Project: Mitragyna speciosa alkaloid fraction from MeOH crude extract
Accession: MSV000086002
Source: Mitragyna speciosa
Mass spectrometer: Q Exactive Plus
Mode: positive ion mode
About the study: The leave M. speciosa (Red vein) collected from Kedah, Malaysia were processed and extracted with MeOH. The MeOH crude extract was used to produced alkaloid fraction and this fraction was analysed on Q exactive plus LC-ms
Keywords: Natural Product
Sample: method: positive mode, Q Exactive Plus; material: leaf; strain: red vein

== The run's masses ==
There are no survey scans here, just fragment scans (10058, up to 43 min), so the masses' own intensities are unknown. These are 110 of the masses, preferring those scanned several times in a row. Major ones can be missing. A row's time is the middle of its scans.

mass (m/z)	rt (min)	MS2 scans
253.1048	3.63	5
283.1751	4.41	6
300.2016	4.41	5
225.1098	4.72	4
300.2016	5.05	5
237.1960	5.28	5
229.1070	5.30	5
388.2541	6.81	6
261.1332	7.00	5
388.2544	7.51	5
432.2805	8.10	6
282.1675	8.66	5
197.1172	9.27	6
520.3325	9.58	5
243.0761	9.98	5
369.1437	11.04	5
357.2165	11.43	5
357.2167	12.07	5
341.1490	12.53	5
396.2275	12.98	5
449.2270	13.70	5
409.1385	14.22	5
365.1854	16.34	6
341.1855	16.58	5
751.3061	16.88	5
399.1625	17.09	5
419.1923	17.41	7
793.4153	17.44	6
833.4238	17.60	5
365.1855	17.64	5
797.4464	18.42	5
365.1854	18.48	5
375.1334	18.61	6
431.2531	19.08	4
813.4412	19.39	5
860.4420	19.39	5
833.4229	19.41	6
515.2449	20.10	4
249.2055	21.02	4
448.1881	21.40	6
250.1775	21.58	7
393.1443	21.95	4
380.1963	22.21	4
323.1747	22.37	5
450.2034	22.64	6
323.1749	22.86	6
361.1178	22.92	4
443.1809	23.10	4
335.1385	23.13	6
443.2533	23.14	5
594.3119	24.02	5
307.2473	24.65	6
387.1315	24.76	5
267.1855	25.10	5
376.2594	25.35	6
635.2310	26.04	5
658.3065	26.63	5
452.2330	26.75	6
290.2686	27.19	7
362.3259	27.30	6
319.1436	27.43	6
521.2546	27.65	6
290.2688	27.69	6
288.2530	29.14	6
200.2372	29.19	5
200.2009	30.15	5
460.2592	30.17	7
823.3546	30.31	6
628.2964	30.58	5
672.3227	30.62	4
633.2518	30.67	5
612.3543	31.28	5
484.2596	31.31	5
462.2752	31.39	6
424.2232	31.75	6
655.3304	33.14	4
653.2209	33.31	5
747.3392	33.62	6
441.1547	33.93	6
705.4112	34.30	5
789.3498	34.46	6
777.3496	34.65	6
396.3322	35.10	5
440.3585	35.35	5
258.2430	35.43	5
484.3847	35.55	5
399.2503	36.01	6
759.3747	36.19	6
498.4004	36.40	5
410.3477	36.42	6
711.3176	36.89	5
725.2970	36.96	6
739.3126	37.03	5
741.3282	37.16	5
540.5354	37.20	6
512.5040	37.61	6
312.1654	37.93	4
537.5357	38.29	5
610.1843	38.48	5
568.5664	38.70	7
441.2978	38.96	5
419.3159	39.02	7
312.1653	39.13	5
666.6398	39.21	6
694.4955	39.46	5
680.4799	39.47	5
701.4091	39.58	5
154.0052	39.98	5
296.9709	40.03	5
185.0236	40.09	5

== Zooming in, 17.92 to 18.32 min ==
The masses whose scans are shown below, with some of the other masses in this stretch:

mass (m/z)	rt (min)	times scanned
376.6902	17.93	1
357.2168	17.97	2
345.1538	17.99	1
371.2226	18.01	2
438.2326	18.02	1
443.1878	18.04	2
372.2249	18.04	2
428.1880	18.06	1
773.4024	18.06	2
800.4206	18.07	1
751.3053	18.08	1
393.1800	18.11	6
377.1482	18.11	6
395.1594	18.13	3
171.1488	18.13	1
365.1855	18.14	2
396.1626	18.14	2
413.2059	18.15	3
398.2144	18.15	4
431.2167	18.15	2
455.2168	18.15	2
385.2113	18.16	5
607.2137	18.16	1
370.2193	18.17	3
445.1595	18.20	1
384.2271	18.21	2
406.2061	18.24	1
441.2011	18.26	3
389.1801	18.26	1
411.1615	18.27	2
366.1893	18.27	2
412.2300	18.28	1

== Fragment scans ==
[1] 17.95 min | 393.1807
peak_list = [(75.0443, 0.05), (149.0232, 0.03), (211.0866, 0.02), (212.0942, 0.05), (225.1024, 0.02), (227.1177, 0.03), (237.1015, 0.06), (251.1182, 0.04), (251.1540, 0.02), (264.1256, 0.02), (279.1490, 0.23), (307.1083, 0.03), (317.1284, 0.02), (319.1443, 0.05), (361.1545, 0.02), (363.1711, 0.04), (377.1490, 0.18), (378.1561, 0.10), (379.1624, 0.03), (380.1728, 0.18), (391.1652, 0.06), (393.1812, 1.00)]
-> Composition C23H25N2O4+; not identified further. Confidence 0.91.
Peak formulas, by exact mass: 75.0443: C3H7O2+ | 149.0232: C8H5O3+ | 211.0866: C13H11N2O+ | 212.0942: C13H12N2O+• | 225.1024: C14H13N2O+ | 227.1177: C14H15N2O+ | 237.1015: C15H13N2O+ | 251.1182: C16H15N2O+ | 251.1540: C17H19N2+ | 279.1490: C18H19N2O+ | 307.1083: C18H15N2O3+ loss of C5H10O | 317.1284: C20H17N2O2+ loss of C3H8O2 | 319.1443: C20H19N2O2+ loss of C3H6O2 | 361.1545: C22H21N2O3+ loss of CH4O | 363.1711: C22H23N2O3+ loss of CH2O | 377.1490: C22H21N2O4+ loss of CH4 | 378.1561: C22H22N2O4+• | 380.1728: C22H24N2O4+• | 393.1812: precursor

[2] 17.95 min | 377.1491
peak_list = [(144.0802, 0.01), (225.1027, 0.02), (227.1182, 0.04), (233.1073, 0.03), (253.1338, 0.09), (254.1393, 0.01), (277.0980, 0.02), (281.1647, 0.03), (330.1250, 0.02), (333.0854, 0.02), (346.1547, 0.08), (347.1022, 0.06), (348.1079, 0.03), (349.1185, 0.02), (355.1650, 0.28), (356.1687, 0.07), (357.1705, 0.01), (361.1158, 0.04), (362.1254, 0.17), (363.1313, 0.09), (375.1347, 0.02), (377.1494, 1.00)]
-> Composition C22H21N2O4+; not identified further. May be an in-source fragment.

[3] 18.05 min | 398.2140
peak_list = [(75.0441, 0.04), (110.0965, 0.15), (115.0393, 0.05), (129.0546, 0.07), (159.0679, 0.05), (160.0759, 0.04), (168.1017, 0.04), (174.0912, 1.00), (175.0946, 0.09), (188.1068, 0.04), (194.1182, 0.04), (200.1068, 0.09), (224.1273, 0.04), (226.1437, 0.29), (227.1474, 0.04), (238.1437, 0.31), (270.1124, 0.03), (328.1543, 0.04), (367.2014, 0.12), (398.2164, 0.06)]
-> Tentative composition C23H29N2O4+. What was isolated is the M+1 isotope of that ion. Confidence 0.65.

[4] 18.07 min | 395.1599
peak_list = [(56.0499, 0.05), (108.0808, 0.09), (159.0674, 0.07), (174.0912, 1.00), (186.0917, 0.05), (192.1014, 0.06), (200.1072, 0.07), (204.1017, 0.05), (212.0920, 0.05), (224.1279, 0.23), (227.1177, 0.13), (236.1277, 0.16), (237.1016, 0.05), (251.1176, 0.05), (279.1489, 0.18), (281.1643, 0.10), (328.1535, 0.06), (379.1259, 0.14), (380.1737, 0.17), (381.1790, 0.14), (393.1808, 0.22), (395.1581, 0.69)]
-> Ion C22H23N2O5+, likely [M+H]+ of C22H22N2O5; structure open. Confidence 0.83.
Peak formulas, by exact mass: 56.0499: C3H6N+ | 108.0808: C7H10N+ | 174.0912: C11H12NO+ | 186.0917: C12H12NO+ | 192.1014: C11H14NO2+ | 200.1072: C13H14NO+ | 204.1017: C12H14NO2+ | 212.0920: C10H14NO4+ | 224.1279: C12H18NO3+ | 227.1177: C14H15N2O+ | 236.1277: C13H18NO3+ | 237.1016: C15H13N2O+ | 251.1176: C16H15N2O+ | 279.1489: C18H19N2O+ | 281.1643: C18H21N2O+ | 328.1535: C19H22NO4+ loss of C3HNO | 395.1581: precursor

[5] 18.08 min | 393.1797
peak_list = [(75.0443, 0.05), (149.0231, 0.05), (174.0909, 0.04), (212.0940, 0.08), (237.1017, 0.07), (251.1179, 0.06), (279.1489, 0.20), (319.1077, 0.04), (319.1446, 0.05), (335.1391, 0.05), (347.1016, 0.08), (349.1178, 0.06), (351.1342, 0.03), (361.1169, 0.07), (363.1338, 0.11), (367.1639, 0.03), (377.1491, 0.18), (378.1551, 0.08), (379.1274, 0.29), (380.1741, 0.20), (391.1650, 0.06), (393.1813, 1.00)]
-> Composition C23H25N2O4+; not identified further. Confidence 0.91.
Peak formulas, by exact mass: 75.0443: C3H7O2+ | 149.0231: C8H5O3+ | 174.0909: C11H12NO+ | 212.0940: C13H12N2O+• | 237.1017: C15H13N2O+ | 251.1179: C16H15N2O+ | 279.1489: C18H19N2O+ | 319.1077: C19H15N2O3+ loss of C4H10O | 319.1446: C20H19N2O2+ loss of C3H6O2 | 335.1391: C20H19N2O3+ loss of C3H6O | 349.1178: C20H17N2O4+ loss of C3H8 | 351.1342: C20H19N2O4+ loss of C3H6 | 363.1338: C21H19N2O4+ loss of C2H6 | 367.1639: C21H23N2O4+ loss of C2H2 | 377.1491: C22H21N2O4+ loss of CH4 | 380.1741: C22H24N2O4+• | 393.1813: precursor

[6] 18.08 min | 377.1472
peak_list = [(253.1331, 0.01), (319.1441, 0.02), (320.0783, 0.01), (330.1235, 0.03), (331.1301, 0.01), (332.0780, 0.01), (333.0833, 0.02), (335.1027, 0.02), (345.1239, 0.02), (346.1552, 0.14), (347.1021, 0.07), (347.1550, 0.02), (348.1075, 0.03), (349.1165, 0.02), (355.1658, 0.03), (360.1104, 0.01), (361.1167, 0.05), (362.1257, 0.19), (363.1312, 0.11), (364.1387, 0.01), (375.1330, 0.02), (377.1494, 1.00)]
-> Tentative composition C22H21N2O4+. Another ion of the same compound would help confirm this.

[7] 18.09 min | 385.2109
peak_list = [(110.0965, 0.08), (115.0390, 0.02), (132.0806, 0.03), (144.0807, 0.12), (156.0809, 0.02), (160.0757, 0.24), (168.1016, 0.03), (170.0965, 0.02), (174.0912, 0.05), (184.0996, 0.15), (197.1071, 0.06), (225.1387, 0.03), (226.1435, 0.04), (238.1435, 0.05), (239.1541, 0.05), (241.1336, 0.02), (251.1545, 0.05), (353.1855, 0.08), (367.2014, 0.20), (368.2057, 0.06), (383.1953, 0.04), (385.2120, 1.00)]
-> Composition C22H29N2O4+; not identified further. Confidence 1.00.
Peak formulas, by exact mass: 110.0965: C7H12N+ | 115.0390: C5H7O3+ | 132.0806: C9H10N+ | 144.0807: C10H10N+ | 156.0809: C11H10N+ | 160.0757: C10H10NO+ | 168.1016: C9H14NO2+ | 170.0965: C12H12N+ | 174.0912: C11H12NO+ | 184.0996: C12H12N2+• | 197.1071: C13H13N2+ | 225.1387: C15H17N2+ | 226.1435: C12H20NO3+ | 238.1435: C13H20NO3+ | 239.1541: C16H19N2+ | 241.1336: C15H17N2O+ | 251.1545: C17H19N2+ | 353.1855: C21H25N2O3+ loss of CH4O | 367.2014: C22H27N2O3+ loss of H2O | 385.2120: precursor

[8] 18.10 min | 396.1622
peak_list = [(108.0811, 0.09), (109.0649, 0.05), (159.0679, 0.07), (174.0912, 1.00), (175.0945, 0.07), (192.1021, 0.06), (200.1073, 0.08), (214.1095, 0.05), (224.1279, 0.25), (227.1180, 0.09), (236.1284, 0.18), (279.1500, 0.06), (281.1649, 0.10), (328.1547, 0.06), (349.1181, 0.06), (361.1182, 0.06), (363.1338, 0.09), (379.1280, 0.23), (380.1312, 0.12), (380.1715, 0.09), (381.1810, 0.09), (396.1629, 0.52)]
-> Tentative composition C22H23N2O5+. What was isolated is the M+1 isotope of that ion. Confidence 0.67.

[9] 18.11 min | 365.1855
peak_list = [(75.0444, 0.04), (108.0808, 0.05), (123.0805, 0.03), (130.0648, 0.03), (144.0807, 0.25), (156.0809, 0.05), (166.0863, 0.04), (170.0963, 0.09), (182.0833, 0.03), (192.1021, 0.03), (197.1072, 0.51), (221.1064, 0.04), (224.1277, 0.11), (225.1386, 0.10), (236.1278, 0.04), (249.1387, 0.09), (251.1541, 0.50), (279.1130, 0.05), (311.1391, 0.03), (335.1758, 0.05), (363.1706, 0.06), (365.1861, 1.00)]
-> Ion C22H25N2O3+, likely [M+H]+ of C22H24N2O3; structure open. Confidence 0.70.
Peak formulas, by exact mass: 75.0444: C3H7O2+ | 108.0808: C7H10N+ | 123.0805: C8H11O+ | 130.0648: C9H8N+ | 144.0807: C10H10N+ | 156.0809: C11H10N+ | 166.0863: C9H12NO2+ | 170.0963: C12H12N+ | 192.1021: C11H14NO2+ | 197.1072: C13H13N2+ | 221.1064: C15H13N2+ | 224.1277: C12H18NO3+ | 225.1386: C15H17N2+ | 236.1278: C13H18NO3+ | 249.1387: C17H17N2+ | 251.1541: C17H19N2+ | 279.1130: C17H15N2O2+ loss of C5H10O | 311.1391: C18H19N2O3+ loss of C4H6 | 335.1758: C21H23N2O2+ loss of CH2O | 365.1861: precursor

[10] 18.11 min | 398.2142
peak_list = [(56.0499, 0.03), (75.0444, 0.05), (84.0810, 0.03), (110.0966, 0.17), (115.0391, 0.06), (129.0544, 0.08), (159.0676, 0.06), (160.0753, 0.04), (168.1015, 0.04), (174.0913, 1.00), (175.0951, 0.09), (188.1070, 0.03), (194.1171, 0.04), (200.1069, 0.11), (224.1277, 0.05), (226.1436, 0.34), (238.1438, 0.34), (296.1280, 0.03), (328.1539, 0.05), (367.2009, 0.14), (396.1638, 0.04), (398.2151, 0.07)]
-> Tentative composition C23H29N2O4+. What was isolated is the M+1 isotope of that ion. Confidence 0.76.

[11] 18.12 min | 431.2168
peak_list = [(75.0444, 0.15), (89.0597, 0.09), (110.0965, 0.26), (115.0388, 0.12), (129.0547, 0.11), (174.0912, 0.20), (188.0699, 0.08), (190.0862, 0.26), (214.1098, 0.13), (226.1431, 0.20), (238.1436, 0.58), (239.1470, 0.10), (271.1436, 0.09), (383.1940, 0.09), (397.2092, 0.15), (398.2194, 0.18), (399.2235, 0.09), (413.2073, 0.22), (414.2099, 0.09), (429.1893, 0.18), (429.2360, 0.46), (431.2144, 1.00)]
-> Precursor loses H2O to 413.2073. Fragments with one fitting formula: 115.0388 C5H7O3+, 110.0965 C7H12N+, 89.0597 C4H9O2+, 75.0444 C3H7O2+. Often a marker: 89.0597 (polyethylene glycol unit); isomers are possible.

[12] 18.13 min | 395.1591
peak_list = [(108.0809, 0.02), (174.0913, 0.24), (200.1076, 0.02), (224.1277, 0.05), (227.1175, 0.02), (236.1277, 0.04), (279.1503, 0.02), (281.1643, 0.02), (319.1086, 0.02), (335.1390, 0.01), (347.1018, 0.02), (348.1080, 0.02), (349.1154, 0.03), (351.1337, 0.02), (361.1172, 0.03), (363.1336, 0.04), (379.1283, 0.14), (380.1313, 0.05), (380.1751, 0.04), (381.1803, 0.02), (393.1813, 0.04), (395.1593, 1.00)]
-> Ion C22H23N2O5+, likely [M+H]+ of C22H22N2O5; structure open. Confidence 0.82.
Peak formulas, by exact mass: 108.0809: C7H10N+ | 174.0913: C11H12NO+ | 200.1076: C13H14NO+ | 224.1277: C12H18NO3+ | 227.1175: C14H15N2O+ | 236.1277: C13H18NO3+ | 279.1503: C18H19N2O+ | 281.1643: C18H21N2O+ | 319.1086: C19H15N2O3+ loss of C3H8O2 | 335.1390: C20H19N2O3+ loss of C2H4O2 | 347.1018: C20H15N2O4+ | 351.1337: C20H19N2O4+ loss of C2H4O | 361.1172: C21H17N2O4+ | 363.1336: C21H19N2O4+ loss of CH4O | 379.1283: C21H19N2O5+ loss of CH4 | 395.1593: precursor

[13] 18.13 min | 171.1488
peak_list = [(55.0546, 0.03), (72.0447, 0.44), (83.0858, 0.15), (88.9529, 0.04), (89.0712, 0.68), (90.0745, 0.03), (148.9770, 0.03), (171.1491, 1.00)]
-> Ion C9H19N2O+, likely [M+H]+ of C9H18N2O; structure open. Confidence 0.90.
Peak formulas, by exact mass: 55.0546: C4H7+ | 72.0447: C3H6NO+ loss of C6H13N | 83.0858: C6H11+ loss of C3H8N2O | 89.0712: C3H9N2O+ loss of C6H10 | 171.1491: precursor
Possible structures for C9H18N2O [M+H]+ (probability): 3-Cyclohexyl-1,1-dimethylurea, CN(C)C(=O)NC1CCCCC1 (14%) | other (86%)

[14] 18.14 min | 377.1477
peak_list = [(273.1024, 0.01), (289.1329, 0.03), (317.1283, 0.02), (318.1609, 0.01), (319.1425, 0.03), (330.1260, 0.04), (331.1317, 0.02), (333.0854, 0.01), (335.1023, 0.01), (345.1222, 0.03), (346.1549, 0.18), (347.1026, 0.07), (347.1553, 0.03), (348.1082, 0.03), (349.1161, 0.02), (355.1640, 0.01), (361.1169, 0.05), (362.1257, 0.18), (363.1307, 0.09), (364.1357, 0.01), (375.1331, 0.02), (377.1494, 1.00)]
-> Tentative composition C22H21N2O4+. Another ion of the same compound would help confirm this.

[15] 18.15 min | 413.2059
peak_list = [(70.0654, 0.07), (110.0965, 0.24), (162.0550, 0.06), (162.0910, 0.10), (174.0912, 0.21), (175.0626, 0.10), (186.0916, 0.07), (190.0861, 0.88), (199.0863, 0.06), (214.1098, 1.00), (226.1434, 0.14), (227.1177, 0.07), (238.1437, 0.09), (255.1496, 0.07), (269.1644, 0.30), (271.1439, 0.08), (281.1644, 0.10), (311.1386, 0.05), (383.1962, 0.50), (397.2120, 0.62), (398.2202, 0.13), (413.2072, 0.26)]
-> Ion C23H29N2O5+, likely [M+H]+ of C23H28N2O5; structure open. Confidence 0.91. Class: Corynanthean-type alkaloids.
Peak formulas, by exact mass: 70.0654: C4H8N+ | 110.0965: C7H12N+ | 162.0550: C9H8NO2+ | 162.0910: C10H12NO+ | 174.0912: C11H12NO+ | 175.0626: C10H9NO2+• | 186.0916: C12H12NO+ | 190.0861: C11H12NO2+ | 199.0863: C12H11N2O+ | 214.1098: C13H14N2O+• | 226.1434: C12H20NO3+ | 227.1177: C14H15N2O+ | 238.1437: C13H20NO3+ | 255.1496: C16H19N2O+ | 269.1644: C17H21N2O+ | 271.1439: C16H19N2O2+ | 281.1644: C18H21N2O+ | 311.1386: C18H19N2O3+ | 383.1962: C22H27N2O4+ loss of CH2O | 413.2072: precursor

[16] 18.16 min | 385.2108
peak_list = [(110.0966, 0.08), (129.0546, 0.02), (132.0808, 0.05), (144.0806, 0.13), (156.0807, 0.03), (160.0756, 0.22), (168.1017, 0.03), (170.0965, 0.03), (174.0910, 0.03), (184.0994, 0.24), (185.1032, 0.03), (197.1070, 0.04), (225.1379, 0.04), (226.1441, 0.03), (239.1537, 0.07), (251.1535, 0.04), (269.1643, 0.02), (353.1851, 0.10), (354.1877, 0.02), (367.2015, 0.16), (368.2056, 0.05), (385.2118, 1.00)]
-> Composition C22H29N2O4+; not identified further. Confidence 1.00.
Peak formulas, by exact mass: 110.0966: C7H12N+ | 129.0546: C6H9O3+ | 132.0808: C9H10N+ | 144.0806: C10H10N+ | 156.0807: C11H10N+ | 160.0756: C10H10NO+ | 168.1017: C9H14NO2+ | 170.0965: C12H12N+ | 174.0910: C11H12NO+ | 184.0994: C12H12N2+• | 197.1070: C13H13N2+ | 225.1379: C15H17N2+ | 226.1441: C12H20NO3+ | 239.1537: C16H19N2+ | 251.1535: C17H19N2+ | 269.1643: C17H21N2O+ | 353.1851: C21H25N2O3+ loss of CH4O | 367.2015: C22H27N2O3+ loss of H2O | 385.2118: precursor

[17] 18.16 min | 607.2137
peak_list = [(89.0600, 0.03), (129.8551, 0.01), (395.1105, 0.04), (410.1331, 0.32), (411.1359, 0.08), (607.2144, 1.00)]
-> Ion C31H36NaO11+, likely [M+Na]+ of C31H36O11; structure open. Confidence 0.96. Class: Furanoid lignans.
Peak formulas, by exact mass: 89.0600: C4H9O2+ | 410.1331: C21H23NaO7+• | 607.2144: precursor
Possible structures for C31H36O11 [M+Na]+ (probability): buddlenol B, COc1cc(C(O)C(CO)Oc2c(OC)cc(C3Oc4c(OC)cc(C=CCO)cc4C3CO)cc2OC)ccc1O (25%) | Hedyotol C, COc1cc(C(O)C(CO)Oc2c(OC)cc(C3OCC4C(c5ccc(O)c(OC)c5)OCC34)cc2OC)ccc1O (23%) | other (52%)

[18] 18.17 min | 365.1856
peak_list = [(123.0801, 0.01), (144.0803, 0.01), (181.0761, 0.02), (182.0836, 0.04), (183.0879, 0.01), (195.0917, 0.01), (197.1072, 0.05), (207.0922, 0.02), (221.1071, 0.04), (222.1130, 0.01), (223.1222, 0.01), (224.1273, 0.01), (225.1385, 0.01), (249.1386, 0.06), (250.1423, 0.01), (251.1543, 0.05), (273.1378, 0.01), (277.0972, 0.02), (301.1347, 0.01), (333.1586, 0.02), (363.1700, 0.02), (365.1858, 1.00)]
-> Composition C22H25N2O3+; not identified further. Confidence 0.98.
Peak formulas, by exact mass: 123.0801: C8H11O+ | 144.0803: C10H10N+ | 181.0761: C12H9N2+ | 182.0836: C12H10N2+• | 195.0917: C13H11N2+ | 197.1072: C13H13N2+ | 207.0922: C14H11N2+ | 221.1071: C15H13N2+ | 223.1222: C15H15N2+ | 224.1273: C12H18NO3+ | 225.1385: C15H17N2+ | 249.1386: C17H17N2+ | 251.1543: C17H19N2+ | 273.1378: C19H17N2+ loss of C3H8O3 | 277.0972: C17H13N2O2+ loss of C5H12O | 301.1347: C20H17N2O+ | 333.1586: C21H21N2O2+ loss of CH4O | 365.1858: precursor

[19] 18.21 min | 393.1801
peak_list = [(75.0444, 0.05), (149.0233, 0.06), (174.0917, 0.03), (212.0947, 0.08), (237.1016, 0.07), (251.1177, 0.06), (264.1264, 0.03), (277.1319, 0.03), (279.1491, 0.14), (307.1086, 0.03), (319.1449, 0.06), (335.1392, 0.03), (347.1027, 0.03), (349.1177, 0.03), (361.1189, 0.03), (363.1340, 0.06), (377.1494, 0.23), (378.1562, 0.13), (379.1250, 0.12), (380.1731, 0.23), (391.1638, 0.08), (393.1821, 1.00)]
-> Composition C23H25N2O4+; not identified further. Confidence 0.91.
Peak formulas, by exact mass: 75.0444: C3H7O2+ | 149.0233: C8H5O3+ | 174.0917: C11H12NO+ | 212.0947: C13H12N2O+• | 237.1016: C15H13N2O+ | 251.1177: C16H15N2O+ | 264.1264: C17H16N2O+• | 277.1319: C15H19NO4+• | 279.1491: C18H19N2O+ | 307.1086: C18H15N2O3+ loss of C5H10O | 319.1449: C20H19N2O2+ loss of C3H6O2 | 335.1392: C20H19N2O3+ loss of C3H6O | 349.1177: C20H17N2O4+ loss of C3H8 | 363.1340: C21H19N2O4+ loss of C2H6 | 377.1494: C22H21N2O4+ loss of CH4 | 378.1562: C22H22N2O4+• | 380.1731: C22H24N2O4+• | 393.1821: precursor

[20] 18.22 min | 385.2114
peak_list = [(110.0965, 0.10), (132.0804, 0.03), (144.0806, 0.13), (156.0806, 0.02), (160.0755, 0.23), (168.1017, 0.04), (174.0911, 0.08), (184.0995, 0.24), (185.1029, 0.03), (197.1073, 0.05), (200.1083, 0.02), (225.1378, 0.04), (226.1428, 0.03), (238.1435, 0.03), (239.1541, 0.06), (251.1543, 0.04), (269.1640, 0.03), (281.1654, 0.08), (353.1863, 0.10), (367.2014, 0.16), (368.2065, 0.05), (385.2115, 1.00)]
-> Composition C22H29N2O4+; not identified further. Confidence 1.00.
Peak formulas, by exact mass: 110.0965: C7H12N+ | 132.0804: C9H10N+ | 144.0806: C10H10N+ | 156.0806: C11H10N+ | 160.0755: C10H10NO+ | 168.1017: C9H14NO2+ | 174.0911: C11H12NO+ | 184.0995: C12H12N2+• | 197.1073: C13H13N2+ | 200.1083: C13H14NO+ | 225.1378: C15H17N2+ | 226.1428: C12H20NO3+ | 238.1435: C13H20NO3+ | 239.1541: C16H19N2+ | 251.1543: C17H19N2+ | 269.1640: C17H21N2O+ | 281.1654: C18H21N2O+ | 353.1863: C21H25N2O3+ loss of CH4O | 367.2014: C22H27N2O3+ loss of H2O | 385.2115: precursor

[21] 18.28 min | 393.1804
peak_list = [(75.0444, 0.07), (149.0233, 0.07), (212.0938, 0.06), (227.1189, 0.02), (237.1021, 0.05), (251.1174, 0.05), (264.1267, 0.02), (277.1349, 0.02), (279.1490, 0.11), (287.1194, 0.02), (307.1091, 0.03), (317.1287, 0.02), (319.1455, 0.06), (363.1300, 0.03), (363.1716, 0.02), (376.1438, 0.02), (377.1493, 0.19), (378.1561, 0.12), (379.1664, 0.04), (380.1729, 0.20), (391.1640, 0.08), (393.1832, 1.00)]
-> Composition C23H25N2O4+; not identified further. Confidence 0.91.
Peak formulas, by exact mass: 75.0444: C3H7O2+ | 149.0233: C8H5O3+ | 212.0938: C13H12N2O+• | 227.1189: C14H15N2O+ | 237.1021: C15H13N2O+ | 251.1174: C16H15N2O+ | 264.1267: C17H16N2O+• | 277.1349: C18H17N2O+ | 279.1490: C18H19N2O+ | 287.1194: C19H15N2O+ | 307.1091: C18H15N2O3+ loss of C5H10O | 317.1287: C20H17N2O2+ loss of C3H8O2 | 319.1455: C20H19N2O2+ loss of C3H6O2 | 363.1716: C22H23N2O3+ loss of CH2O | 377.1493: C22H21N2O4+ loss of CH4 | 378.1561: C22H22N2O4+• | 379.1664: C22H23N2O4+ loss of CH2 | 380.1729: C22H24N2O4+• | 393.1832: precursor

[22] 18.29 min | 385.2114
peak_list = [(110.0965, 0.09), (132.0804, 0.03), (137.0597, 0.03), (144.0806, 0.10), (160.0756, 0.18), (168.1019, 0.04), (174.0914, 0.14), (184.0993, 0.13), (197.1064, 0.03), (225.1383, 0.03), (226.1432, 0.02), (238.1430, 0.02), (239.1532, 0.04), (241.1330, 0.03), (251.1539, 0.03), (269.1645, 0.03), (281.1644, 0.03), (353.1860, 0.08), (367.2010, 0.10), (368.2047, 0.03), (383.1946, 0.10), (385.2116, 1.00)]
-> Composition C22H29N2O4+; not identified further. Confidence 1.00.
Peak formulas, by exact mass: 110.0965: C7H12N+ | 132.0804: C9H10N+ | 137.0597: C8H9O2+ | 144.0806: C10H10N+ | 160.0756: C10H10NO+ | 168.1019: C9H14NO2+ | 174.0914: C11H12NO+ | 184.0993: C12H12N2+• | 197.1064: C13H13N2+ | 225.1383: C15H17N2+ | 226.1432: C12H20NO3+ | 238.1430: C13H20NO3+ | 239.1532: C16H19N2+ | 241.1330: C15H17N2O+ | 251.1539: C17H19N2+ | 269.1645: C17H21N2O+ | 281.1644: C18H21N2O+ | 353.1860: C21H25N2O3+ loss of CH4O | 367.2010: C22H27N2O3+ loss of H2O | 385.2116: precursor

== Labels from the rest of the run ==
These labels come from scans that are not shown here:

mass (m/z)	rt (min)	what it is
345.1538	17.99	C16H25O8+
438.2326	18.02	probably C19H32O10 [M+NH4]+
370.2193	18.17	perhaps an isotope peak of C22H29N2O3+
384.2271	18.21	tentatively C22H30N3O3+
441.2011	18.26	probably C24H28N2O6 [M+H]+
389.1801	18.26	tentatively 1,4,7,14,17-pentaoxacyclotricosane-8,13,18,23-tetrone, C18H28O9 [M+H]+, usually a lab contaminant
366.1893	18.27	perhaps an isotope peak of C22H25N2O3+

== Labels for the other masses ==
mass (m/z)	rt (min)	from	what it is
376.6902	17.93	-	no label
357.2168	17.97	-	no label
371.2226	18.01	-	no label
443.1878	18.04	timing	probably [M+Na]+ of the molecule that gives 438.2326 (C19H32O10)
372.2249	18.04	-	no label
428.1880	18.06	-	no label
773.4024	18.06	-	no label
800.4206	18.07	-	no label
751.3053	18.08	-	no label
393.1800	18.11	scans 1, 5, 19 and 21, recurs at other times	C23H25N2O4+ (perhaps background, or a peak's tail)
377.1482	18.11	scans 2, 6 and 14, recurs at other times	probably C22H21N2O4+ (perhaps background, or a peak's tail)
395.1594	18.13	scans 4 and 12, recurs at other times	probably C22H22N2O5 [M+H]+ (perhaps background, or a peak's tail)
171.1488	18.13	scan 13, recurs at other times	probably C9H18N2O [M+H]+ (perhaps background, or a peak's tail)
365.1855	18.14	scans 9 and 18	probably C22H24N2O3 [M+H]+
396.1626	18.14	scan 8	perhaps an isotope peak of C22H23N2O5+
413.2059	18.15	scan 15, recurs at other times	probably C23H28N2O5 [M+H]+ (perhaps background, or a peak's tail)
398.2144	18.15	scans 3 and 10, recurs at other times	perhaps an isotope peak of C23H29N2O4+ (perhaps background, or a peak's tail)
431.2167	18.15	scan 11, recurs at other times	no label (perhaps background, or a peak's tail)
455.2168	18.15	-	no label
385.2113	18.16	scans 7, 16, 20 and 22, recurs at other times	C22H29N2O4+ (perhaps background, or a peak's tail)
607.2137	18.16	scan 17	probably C31H36O11 [M+Na]+
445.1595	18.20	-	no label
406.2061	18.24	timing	probably [M+NH4]+ of the molecule that gives 389.1801 (C18H28O9), usually a lab contaminant
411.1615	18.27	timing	probably [M+Na]+ of the molecule that gives 389.1801 (C18H28O9), usually a lab contaminant
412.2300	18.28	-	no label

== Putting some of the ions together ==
- At 18.02 min, 2 masses probably come from one molecule, C19H32O10: 438.2326 [M+NH4]+ and 443.1878 [M+Na]+.
- At 18.26 min, 3 masses probably come from one molecule, tentatively 1,4,7,14,17-pentaoxacyclotricosane-8,13,18,23-tetrone (C18H28O9), usually a lab contaminant: 389.1801 [M+H]+, 411.1615 [M+Na]+ and 406.2061 [M+NH4]+.